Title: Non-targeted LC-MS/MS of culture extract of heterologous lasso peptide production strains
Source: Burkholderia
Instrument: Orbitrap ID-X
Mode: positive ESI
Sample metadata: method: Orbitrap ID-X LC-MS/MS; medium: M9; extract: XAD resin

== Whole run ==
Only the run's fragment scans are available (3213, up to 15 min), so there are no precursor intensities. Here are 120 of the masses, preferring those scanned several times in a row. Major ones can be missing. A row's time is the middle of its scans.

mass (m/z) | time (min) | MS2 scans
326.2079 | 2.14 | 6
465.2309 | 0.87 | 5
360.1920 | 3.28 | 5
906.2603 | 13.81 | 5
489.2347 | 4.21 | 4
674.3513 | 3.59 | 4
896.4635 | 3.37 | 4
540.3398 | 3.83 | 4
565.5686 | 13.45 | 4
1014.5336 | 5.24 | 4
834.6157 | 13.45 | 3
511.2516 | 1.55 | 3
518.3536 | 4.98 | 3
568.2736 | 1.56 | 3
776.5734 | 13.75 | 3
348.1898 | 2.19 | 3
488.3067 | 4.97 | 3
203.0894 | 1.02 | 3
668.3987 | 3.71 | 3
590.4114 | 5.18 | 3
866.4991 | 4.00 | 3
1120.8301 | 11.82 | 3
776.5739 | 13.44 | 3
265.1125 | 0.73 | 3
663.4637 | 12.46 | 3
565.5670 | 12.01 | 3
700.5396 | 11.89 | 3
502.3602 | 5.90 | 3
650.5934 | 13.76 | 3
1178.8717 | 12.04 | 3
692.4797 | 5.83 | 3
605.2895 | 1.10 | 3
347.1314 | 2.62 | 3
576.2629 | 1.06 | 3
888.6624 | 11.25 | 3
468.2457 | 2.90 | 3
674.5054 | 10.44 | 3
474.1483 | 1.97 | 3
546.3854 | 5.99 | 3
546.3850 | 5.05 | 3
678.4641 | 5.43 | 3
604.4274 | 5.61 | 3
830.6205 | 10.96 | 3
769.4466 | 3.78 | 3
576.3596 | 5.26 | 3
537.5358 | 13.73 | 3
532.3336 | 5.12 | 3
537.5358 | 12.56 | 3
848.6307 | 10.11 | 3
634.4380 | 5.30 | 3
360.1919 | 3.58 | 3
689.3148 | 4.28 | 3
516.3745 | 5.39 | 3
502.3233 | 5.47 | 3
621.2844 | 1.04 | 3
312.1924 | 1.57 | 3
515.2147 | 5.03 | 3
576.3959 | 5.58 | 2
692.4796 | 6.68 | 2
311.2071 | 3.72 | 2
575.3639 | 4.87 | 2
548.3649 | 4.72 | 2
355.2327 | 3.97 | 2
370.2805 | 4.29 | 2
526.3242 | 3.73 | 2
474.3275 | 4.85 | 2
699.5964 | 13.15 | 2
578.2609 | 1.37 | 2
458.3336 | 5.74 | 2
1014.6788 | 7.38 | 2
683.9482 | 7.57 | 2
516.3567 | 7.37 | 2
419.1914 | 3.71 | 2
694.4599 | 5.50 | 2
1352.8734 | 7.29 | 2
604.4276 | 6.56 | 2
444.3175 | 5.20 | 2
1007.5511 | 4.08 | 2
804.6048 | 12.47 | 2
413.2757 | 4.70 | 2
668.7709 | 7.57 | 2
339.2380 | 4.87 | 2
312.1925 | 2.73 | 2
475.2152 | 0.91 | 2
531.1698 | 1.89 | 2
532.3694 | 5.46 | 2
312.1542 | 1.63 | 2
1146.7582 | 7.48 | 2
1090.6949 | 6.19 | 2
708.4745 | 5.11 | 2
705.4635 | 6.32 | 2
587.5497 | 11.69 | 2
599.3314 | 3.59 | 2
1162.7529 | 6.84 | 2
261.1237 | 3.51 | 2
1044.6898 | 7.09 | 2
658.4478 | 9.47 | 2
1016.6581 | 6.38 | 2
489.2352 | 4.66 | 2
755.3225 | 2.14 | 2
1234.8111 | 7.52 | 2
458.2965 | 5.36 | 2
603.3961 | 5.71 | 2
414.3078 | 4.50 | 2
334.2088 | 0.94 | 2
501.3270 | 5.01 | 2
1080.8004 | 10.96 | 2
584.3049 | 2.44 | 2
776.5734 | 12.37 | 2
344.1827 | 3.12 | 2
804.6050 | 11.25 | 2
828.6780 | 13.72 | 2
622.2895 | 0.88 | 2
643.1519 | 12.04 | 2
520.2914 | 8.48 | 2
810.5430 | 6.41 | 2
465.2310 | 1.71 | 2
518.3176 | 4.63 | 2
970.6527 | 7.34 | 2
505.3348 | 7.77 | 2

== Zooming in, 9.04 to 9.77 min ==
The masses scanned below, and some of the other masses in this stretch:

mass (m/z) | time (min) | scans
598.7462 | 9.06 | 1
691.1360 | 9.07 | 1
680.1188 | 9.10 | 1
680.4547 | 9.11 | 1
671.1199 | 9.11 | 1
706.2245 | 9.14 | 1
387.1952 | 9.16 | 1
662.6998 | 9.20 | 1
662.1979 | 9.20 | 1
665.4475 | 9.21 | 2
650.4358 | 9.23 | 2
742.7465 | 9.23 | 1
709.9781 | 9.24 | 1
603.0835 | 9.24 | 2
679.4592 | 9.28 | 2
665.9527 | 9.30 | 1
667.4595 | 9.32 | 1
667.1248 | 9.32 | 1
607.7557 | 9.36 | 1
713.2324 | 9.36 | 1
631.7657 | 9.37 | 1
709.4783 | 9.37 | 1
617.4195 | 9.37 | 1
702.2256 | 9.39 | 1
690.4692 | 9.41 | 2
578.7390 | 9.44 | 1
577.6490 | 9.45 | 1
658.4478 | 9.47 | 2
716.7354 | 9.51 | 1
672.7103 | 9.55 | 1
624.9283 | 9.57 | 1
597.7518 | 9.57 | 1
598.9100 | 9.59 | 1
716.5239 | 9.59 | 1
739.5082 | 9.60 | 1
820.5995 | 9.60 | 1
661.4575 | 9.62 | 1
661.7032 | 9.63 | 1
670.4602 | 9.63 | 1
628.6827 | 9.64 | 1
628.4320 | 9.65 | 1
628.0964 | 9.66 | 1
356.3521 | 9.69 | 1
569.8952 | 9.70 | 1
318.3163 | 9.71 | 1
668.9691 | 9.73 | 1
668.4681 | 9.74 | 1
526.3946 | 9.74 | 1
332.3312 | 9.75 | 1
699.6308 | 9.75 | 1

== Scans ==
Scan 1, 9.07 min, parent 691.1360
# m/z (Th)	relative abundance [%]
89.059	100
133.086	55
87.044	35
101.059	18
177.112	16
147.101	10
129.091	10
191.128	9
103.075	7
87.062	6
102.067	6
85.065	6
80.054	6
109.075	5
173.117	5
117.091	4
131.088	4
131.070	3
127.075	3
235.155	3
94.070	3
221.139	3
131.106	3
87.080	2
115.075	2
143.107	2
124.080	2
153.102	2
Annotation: Peaks explained: 147.101 C7H15O3+, 101.059 C5H9O2+, 89.059 C4H9O2+, 87.044 C4H7O2+. Ion C27H31O21+; neutral C27H30O21, RDBE 13; structure open.

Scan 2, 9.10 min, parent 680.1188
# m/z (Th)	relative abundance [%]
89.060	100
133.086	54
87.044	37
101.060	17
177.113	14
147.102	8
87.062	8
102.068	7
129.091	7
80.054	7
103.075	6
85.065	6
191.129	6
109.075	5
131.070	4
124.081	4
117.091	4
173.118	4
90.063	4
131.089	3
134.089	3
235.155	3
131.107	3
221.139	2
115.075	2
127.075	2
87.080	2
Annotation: Small ions: 147.102 C7H15O3+, 129.091 C7H13O2+, 101.060 C5H9O2+, 89.060 C4H9O2+, 87.044 C4H7O2+. Often a marker: 89.060 (polyethylene glycol unit); isomers are possible. No confident formula. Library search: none.

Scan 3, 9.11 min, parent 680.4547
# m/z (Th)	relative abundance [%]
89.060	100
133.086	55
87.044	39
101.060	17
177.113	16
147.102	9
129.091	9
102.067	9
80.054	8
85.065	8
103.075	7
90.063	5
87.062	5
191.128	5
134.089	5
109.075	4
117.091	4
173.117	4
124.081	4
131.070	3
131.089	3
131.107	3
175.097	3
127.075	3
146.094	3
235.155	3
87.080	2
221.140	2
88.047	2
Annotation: Small ions: 147.102 C7H15O3+, 129.091 C7H13O2+, 101.060 C5H9O2+, 89.060 C4H9O2+, 87.044 C4H7O2+. Often a marker: 89.060 (polyethylene glycol unit); isomers are possible. No confident formula. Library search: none.

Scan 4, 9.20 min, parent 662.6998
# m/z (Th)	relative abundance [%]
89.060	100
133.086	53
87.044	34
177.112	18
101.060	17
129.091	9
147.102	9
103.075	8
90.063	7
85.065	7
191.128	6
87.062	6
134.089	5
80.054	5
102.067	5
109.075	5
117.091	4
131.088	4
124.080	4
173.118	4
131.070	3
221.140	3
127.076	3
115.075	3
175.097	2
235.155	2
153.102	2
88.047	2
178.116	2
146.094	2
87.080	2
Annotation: Small ions: 147.102 C7H15O3+, 129.091 C7H13O2+, 101.060 C5H9O2+, 89.060 C4H9O2+, 87.044 C4H7O2+. Often a marker: 89.060 (polyethylene glycol unit); isomers are possible. No confident formula. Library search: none.

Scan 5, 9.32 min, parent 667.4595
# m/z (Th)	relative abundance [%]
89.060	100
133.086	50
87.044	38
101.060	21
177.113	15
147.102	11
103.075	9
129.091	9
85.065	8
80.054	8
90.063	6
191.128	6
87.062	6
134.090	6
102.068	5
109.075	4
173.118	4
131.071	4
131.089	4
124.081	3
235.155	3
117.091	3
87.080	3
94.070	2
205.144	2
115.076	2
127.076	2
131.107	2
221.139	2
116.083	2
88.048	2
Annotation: Tentative composition C29H67N2O14+. This ion alone may not settle the call.

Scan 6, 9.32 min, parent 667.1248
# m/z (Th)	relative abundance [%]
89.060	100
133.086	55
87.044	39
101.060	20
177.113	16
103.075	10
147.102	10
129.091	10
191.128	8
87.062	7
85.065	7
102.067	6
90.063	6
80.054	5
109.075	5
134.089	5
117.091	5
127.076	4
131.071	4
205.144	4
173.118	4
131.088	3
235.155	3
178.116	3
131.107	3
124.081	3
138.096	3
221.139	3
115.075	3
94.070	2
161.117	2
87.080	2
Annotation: Small ions: 147.102 C7H15O3+, 103.075 C5H11O2+, 101.060 C5H9O2+, 89.060 C4H9O2+, 87.044 C4H7O2+. Often a marker: 89.060 (polyethylene glycol unit); isomers are possible. Tentative formulas, best first: C39H23O11+ 0.40. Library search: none.

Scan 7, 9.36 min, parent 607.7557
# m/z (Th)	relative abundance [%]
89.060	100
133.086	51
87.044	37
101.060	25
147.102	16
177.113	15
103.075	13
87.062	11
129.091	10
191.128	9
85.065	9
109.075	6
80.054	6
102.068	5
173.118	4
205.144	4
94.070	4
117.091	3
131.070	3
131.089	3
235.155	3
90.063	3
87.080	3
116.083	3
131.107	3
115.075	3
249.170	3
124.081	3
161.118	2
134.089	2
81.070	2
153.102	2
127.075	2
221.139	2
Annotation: Small ions: 147.102 C7H15O3+, 103.075 C5H11O2+, 101.060 C5H9O2+, 89.060 C4H9O2+, 87.044 C4H7O2+. Often a marker: 89.060 (polyethylene glycol unit); isomers are possible. No confident formula. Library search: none.

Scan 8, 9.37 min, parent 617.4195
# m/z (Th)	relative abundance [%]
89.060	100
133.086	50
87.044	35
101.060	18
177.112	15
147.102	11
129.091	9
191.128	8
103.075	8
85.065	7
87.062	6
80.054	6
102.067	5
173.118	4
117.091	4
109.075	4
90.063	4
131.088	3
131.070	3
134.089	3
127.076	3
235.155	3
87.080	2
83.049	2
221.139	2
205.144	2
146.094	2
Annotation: Small ions: 147.102 C7H15O3+, 129.091 C7H13O2+, 101.060 C5H9O2+, 89.060 C4H9O2+, 87.044 C4H7O2+. Often a marker: 89.060 (polyethylene glycol unit); isomers are possible. Tentative formulas, best first: C33H62O8P+ 0.33. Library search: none.

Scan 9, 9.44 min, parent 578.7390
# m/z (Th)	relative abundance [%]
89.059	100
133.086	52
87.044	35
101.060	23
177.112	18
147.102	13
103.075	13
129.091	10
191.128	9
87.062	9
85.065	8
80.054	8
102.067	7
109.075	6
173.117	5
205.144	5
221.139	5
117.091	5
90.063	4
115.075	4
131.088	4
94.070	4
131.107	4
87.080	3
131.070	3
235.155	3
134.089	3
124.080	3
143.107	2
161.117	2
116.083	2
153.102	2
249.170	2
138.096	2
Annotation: Small ions: 147.102 C7H15O3+, 103.075 C5H11O2+, 101.060 C5H9O2+, 89.059 C4H9O2+, 87.044 C4H7O2+. Often a marker: 89.059 (polyethylene glycol unit); isomers are possible. No confident formula. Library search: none.

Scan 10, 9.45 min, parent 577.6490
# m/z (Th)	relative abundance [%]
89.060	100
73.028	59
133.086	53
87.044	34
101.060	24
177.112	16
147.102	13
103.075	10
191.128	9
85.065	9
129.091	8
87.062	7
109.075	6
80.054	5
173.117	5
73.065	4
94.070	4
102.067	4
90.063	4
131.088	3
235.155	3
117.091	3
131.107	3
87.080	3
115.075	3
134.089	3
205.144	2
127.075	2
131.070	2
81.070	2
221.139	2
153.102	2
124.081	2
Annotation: Small ions: 147.102 C7H15O3+, 101.060 C5H9O2+, 89.060 C4H9O2+, 87.044 C4H7O2+, 73.028 C3H5O2+. Often a marker: 89.060 (polyethylene glycol unit); isomers are possible. No confident formula. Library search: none.

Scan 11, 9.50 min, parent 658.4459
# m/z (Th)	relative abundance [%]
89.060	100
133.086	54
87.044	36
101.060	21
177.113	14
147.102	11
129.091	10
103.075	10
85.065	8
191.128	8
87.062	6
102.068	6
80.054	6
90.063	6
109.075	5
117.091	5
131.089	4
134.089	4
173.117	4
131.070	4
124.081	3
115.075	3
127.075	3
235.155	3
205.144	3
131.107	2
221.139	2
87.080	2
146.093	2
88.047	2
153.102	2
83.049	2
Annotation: Tentative formulas, best first: C35H65NO8P+ 0.63. Top candidate: [M+H]+ of C35H64NO8P. Assuming C35H65NO8P+: fragments: 101.060 C5H9O2+, 87.044 C4H7O2+. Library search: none.

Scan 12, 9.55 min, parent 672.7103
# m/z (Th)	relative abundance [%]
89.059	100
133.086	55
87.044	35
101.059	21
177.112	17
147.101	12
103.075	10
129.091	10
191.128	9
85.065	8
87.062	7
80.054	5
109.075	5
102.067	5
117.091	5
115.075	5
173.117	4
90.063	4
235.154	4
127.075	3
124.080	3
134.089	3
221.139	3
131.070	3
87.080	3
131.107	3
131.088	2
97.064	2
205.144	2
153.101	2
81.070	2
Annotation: Small ions: 147.101 C7H15O3+, 103.075 C5H11O2+, 101.059 C5H9O2+, 89.059 C4H9O2+, 87.044 C4H7O2+. Often a marker: 89.059 (polyethylene glycol unit); isomers are possible. No confident formula. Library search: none.

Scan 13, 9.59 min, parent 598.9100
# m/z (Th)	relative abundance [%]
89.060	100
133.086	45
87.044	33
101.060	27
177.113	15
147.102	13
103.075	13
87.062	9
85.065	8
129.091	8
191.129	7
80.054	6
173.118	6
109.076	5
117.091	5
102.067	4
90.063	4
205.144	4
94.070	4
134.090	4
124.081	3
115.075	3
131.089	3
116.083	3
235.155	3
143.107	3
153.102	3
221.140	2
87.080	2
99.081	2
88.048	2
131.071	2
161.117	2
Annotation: Small ions: 147.102 C7H15O3+, 103.075 C5H11O2+, 101.060 C5H9O2+, 89.060 C4H9O2+, 87.044 C4H7O2+. Often a marker: 89.060 (polyethylene glycol unit); isomers are possible. No confident formula. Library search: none.

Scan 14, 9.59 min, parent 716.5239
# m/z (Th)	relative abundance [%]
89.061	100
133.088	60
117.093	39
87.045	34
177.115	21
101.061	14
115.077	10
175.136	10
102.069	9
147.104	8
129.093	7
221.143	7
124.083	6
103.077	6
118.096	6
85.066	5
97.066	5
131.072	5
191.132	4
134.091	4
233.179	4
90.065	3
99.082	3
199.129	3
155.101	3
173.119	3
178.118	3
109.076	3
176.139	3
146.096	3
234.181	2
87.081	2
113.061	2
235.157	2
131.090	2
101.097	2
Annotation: Tentative composition C39H75NO8P+. A better scan would help confirm this.

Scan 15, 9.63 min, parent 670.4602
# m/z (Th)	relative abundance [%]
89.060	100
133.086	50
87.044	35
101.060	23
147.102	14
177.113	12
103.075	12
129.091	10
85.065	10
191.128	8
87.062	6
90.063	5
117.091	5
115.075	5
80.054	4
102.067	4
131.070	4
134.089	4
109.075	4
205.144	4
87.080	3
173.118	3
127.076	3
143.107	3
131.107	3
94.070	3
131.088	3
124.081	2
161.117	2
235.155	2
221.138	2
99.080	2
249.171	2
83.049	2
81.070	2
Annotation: Small ions: 147.102 C7H15O3+, 103.075 C5H11O2+, 101.060 C5H9O2+, 89.060 C4H9O2+, 87.044 C4H7O2+. Often a marker: 89.060 (polyethylene glycol unit); isomers are possible. No confident formula. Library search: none.

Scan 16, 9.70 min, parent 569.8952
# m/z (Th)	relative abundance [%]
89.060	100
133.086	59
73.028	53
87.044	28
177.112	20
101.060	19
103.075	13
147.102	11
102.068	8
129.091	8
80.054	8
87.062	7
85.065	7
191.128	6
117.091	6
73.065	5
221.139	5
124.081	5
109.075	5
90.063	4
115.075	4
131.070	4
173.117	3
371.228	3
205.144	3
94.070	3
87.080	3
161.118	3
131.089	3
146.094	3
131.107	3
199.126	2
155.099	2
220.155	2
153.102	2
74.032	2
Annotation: Small ions: 103.075 C5H11O2+, 101.060 C5H9O2+, 89.060 C4H9O2+, 87.044 C4H7O2+, 73.028 C3H5O2+. Often a marker: 89.060 (polyethylene glycol unit); isomers are possible. No confident formula. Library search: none.

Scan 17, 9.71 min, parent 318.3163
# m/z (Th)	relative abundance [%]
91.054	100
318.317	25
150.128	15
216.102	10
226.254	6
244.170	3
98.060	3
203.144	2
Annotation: Peaks explained: 150.128 C10H16N+, 91.054 C7H7+. Composition C22H40N+; not identified further.
Chance of each structure for C22H40N [M]+: Benzalkonium, CCCCCCCCCCCCC[N+](C)(C)Cc1ccccc1 (0.20) | CCCCCCCCCCC(C)[N+](C)(CC)Cc1ccccc1 (in silico) (0.06) | not listed (0.74)

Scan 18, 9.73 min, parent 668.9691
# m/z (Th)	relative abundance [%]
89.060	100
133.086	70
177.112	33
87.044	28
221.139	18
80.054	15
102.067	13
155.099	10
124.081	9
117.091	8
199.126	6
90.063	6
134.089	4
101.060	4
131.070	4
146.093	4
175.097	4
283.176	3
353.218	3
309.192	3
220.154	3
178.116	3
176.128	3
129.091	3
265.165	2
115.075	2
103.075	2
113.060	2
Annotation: Small ions: 117.091 C6H13O2+, 89.060 C4H9O2+, 87.044 C4H7O2+. Often a marker: 89.060 (polyethylene glycol unit); isomers are possible. No confident formula. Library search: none.

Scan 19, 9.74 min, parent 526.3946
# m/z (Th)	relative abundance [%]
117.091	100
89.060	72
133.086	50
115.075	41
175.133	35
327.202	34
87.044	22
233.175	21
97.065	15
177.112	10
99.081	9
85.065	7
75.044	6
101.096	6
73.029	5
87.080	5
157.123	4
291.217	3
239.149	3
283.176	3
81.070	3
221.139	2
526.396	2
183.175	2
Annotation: Small ions: 117.091 C6H13O2+, 115.075 C6H11O2+, 97.065 C6H9O+, 89.060 C4H9O2+, 87.044 C4H7O2+. Often a marker: 89.060 (polyethylene glycol unit); isomers are possible. Tentative formulas, best first: C26H56NO9+ 0.17. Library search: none.

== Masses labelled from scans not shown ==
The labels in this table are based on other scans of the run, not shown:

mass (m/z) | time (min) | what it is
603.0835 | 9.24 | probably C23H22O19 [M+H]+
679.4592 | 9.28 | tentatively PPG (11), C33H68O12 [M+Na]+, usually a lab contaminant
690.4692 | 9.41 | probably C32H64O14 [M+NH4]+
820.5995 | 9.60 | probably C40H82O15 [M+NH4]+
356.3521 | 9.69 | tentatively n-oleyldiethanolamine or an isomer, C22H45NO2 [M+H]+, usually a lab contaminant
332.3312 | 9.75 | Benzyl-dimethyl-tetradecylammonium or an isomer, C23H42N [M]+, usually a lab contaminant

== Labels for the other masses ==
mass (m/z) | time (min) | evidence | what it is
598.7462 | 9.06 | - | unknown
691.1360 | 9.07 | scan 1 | C27H31O21+
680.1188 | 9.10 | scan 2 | unknown
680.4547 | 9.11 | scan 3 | unknown
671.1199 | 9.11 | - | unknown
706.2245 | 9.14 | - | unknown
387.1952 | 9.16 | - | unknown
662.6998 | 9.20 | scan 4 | unknown
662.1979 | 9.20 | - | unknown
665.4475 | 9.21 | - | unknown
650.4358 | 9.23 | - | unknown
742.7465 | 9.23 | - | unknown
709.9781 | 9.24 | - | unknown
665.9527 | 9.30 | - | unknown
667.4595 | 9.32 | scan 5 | tentatively C29H67N2O14+
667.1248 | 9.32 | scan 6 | unknown
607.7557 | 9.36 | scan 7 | unknown
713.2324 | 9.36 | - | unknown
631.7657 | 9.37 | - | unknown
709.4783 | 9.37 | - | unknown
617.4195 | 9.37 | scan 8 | unknown
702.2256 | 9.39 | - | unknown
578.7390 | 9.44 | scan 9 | unknown
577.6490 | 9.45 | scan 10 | unknown
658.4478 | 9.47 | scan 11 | unknown
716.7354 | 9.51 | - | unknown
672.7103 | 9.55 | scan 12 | unknown
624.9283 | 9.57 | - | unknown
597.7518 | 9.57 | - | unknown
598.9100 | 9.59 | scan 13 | unknown
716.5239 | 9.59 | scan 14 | tentatively C39H75NO8P+
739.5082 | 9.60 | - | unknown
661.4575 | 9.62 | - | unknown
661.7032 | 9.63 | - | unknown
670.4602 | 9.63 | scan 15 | unknown
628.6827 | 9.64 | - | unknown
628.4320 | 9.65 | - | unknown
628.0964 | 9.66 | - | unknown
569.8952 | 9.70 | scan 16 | unknown
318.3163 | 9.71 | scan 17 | C22H40N+
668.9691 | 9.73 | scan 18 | unknown
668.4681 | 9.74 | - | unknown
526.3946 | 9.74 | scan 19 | unknown
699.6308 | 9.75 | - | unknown